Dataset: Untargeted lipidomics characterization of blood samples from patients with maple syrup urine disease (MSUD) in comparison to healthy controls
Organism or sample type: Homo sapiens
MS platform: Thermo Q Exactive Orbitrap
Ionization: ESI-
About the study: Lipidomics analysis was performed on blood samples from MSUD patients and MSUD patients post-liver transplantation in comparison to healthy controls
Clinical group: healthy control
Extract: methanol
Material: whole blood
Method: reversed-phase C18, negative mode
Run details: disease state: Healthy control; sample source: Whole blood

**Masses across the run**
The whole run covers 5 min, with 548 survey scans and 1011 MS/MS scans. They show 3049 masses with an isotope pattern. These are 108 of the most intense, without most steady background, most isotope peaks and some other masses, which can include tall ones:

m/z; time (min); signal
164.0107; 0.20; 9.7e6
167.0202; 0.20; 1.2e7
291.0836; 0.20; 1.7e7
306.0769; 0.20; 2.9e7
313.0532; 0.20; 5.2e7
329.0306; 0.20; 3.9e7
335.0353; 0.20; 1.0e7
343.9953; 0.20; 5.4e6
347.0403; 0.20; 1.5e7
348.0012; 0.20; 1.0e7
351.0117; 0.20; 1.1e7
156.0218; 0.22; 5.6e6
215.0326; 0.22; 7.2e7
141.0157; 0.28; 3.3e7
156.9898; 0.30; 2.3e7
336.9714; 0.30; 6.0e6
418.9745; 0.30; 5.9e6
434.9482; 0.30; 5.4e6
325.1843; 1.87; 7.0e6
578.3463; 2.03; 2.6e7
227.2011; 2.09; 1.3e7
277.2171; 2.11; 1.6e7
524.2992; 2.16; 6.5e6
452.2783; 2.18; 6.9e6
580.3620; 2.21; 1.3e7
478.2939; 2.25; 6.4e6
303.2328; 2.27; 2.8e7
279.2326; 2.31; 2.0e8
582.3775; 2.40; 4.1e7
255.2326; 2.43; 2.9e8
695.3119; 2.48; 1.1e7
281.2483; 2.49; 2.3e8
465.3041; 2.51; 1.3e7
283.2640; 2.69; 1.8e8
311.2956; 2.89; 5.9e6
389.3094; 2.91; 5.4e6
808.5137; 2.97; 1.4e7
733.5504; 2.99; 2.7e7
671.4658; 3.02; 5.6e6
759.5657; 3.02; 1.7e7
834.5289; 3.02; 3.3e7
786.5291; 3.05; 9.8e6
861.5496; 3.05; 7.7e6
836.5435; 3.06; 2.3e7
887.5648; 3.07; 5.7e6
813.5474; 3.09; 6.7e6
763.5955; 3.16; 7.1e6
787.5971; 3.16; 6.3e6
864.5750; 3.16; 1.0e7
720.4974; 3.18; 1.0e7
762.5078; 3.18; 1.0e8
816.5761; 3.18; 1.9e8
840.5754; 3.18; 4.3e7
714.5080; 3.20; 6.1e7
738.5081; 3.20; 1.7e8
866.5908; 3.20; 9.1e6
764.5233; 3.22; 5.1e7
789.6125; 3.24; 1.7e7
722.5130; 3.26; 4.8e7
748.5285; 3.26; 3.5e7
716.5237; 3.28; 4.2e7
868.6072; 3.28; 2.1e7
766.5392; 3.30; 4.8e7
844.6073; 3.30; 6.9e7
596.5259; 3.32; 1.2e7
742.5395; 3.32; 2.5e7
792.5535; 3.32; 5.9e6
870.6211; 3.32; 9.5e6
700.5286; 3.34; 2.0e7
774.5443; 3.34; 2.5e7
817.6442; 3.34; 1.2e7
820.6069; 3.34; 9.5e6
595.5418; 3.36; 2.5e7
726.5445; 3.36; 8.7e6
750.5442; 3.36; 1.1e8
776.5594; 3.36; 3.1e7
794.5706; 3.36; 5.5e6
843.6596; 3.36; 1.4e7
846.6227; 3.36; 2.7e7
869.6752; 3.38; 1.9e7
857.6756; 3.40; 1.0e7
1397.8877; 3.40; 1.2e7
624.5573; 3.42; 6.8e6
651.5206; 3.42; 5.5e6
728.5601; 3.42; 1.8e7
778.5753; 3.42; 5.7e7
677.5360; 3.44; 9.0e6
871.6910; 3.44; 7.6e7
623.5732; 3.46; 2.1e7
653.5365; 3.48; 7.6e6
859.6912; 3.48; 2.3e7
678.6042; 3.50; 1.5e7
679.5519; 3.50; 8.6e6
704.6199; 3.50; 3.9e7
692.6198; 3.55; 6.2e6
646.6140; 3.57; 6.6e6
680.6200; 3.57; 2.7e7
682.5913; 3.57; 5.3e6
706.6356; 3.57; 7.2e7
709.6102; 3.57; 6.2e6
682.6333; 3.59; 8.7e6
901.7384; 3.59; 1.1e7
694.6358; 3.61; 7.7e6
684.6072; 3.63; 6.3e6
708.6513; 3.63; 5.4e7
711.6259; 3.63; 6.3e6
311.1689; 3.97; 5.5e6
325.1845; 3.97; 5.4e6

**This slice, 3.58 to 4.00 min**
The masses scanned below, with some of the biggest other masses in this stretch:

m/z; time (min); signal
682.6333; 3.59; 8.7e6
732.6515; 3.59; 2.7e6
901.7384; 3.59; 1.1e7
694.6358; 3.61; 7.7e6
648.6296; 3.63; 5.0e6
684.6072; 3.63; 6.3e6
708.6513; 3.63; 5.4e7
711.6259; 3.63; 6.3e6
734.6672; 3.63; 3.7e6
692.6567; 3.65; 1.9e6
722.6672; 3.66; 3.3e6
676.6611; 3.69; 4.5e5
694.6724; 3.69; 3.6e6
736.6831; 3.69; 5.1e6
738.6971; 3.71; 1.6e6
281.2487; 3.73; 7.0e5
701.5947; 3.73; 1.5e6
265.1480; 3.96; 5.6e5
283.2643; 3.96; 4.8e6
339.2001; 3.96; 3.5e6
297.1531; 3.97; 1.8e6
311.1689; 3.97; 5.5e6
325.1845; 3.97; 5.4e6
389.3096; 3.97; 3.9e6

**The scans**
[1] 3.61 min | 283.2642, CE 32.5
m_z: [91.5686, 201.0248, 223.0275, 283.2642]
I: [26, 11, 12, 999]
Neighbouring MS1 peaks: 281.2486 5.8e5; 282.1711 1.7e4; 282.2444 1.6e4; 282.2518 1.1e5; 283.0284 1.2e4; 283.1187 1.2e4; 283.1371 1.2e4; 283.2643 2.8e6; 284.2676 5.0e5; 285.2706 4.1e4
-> Best ion formula, uncertain: C18H35O2-. This scan alone may not settle the call.

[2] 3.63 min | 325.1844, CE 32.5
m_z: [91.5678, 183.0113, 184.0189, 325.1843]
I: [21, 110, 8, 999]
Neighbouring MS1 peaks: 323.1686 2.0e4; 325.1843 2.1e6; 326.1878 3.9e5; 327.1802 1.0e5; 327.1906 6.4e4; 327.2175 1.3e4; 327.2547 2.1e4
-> Ion C18H29O3S-, likely [M-H]- of C18H30O3S; structure open. (p = 1.00). Class: Benzene and substituted derivatives.
Assigned peaks: m/z 183.0113 C8H7O3S- (loss of C10H22) | m/z 325.1843 precursor
Chance of each structure for C18H30O3S [M-H]-: 15% 4-dodecan-3-ylbenzenesulfonic acid, CCCCCCCCCC(CC)c1ccc(S(=O)(=O)O)cc1 | 12% 4-dodecan-6-ylbenzenesulfonic acid, CCCCCCC(CCCCC)c1ccc(S(=O)(=O)O)cc1 | 6% 4-dodecan-2-ylbenzenesulfonic acid, CCCCCCCCCCC(C)c1ccc(S(=O)(=O)O)cc1 | 5% Dodecylbenzenesulfonic acid, CCCCCCCCCCCCc1ccc(S(=O)(=O)O)cc1 | 62% none of these

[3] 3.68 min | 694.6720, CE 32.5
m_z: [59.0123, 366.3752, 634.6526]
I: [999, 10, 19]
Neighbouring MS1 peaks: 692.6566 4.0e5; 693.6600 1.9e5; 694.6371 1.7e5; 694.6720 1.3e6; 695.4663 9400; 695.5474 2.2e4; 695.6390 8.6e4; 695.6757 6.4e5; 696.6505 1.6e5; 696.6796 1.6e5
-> Best ion formula, uncertain: C44H88NO4-. This ion alone may not settle the call. Some main peaks are unassigned, so the spectrum may be mixed.

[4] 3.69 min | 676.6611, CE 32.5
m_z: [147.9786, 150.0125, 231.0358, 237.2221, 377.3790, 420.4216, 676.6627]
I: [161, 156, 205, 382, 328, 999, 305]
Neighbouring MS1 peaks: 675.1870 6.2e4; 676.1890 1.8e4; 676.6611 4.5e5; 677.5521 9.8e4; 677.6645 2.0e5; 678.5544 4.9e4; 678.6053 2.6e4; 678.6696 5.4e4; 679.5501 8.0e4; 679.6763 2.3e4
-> Composition C44H86NO3-; not identified further.

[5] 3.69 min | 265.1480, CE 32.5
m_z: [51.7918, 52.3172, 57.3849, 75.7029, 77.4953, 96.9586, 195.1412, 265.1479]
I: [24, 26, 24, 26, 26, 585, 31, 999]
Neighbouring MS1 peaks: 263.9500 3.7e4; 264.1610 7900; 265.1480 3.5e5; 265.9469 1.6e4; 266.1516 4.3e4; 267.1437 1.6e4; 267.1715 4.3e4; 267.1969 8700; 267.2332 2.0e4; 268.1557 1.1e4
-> Best ion formula, uncertain: C12H25O4S-. This scan alone may not settle the call.

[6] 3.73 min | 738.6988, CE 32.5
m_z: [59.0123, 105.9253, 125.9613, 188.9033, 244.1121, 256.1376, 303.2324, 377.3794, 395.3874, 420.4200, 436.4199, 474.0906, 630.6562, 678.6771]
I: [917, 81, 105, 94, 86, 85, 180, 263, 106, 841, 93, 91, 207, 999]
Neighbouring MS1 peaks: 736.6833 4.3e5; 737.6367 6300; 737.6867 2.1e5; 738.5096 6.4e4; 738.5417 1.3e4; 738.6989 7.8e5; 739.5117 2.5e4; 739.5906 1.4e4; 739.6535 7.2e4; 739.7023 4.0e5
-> Ion C46H92NO5-, likely [M+CH3COO]- of C44H89NO3; structure open. (p = 0.91). Class: Sphingolipids.
Assigned peaks: m/z 303.2324 C20H31O2- | m/z 420.4200 C28H54NO- | m/z 630.6562 C43H84NO- (loss of C3H8O4) | m/z 678.6771 C44H88NO3- (loss of C2H4O2)

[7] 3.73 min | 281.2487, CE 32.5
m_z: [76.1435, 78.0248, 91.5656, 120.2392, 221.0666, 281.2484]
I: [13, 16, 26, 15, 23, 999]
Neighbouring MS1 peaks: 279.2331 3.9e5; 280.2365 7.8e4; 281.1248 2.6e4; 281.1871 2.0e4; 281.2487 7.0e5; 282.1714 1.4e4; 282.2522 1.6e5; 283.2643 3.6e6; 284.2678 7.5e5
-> Best ion formula, uncertain: C18H33O2-. This scan alone may not settle the call.

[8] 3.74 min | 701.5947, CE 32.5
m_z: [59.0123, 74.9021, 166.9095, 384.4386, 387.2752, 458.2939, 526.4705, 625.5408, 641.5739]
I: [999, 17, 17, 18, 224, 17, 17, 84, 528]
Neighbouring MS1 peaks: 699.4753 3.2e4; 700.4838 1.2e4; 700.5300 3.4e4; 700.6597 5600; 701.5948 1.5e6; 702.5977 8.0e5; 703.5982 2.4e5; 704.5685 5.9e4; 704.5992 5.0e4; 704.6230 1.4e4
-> Neutral losses: C2H4O2 to 641.5739. Candidate ion formulas, none certain: C42H77N4O4- 0.10.

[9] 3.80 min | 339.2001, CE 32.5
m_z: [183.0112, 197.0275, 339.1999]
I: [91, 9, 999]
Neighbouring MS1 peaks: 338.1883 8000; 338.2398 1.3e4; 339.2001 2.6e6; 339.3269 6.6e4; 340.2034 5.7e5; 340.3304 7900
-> Ion C19H31O3S-, likely [M-H]- of C19H32O3S; structure open. (p = 0.95). Class: Benzene and substituted derivatives.
Assigned peaks: m/z 183.0112 C8H7O3S- (loss of C11H24) | m/z 197.0275 C9H9O3S- (loss of C10H22) | m/z 339.1999 precursor

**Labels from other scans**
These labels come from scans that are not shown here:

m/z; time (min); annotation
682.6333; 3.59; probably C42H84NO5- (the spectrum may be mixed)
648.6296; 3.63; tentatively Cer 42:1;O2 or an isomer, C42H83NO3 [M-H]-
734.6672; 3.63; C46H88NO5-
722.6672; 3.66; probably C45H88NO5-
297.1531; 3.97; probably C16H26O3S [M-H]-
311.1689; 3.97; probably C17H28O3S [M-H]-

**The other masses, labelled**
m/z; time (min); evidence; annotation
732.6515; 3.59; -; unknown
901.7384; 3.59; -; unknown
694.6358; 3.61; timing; probably [M+HCOO]- of the molecule that gives 648.6296 (tentatively Cer 42:1;O2 or an isomer)
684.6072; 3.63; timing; probably [M+Cl]- of the molecule that gives 648.6296 (tentatively Cer 42:1;O2 or an isomer)
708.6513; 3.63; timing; probably [M+CH3COO]- of the molecule that gives 648.6296 (tentatively Cer 42:1;O2 or an isomer)
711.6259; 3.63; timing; probably [M+NO3]- of the molecule that gives 648.6296 (tentatively Cer 42:1;O2 or an isomer)
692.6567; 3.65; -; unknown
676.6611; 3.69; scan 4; probably C44H86NO3-
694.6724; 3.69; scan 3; tentatively C44H88NO4- (the spectrum may be mixed)
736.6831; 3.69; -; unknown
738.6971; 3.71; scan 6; probably C44H89NO3 [M+CH3COO]-
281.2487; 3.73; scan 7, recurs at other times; tentatively C18H33O2- (perhaps background, or a peak's tail)
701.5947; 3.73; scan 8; unknown
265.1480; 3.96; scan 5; tentatively C12H25O4S-
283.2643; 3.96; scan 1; tentatively C18H35O2-
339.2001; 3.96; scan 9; probably C19H32O3S [M-H]-
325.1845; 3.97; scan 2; probably C18H30O3S [M-H]-
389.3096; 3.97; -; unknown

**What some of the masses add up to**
- At 3.63 min, 5 masses probably come from one molecule, tentatively Cer 42:1;O2 or an isomer (C42H83NO3): 648.6296 [M-H]-, 694.6358 [M+HCOO]-, 708.6513 [M+CH3COO]-, 684.6072 [M+Cl]- and 711.6259 [M+NO3]-.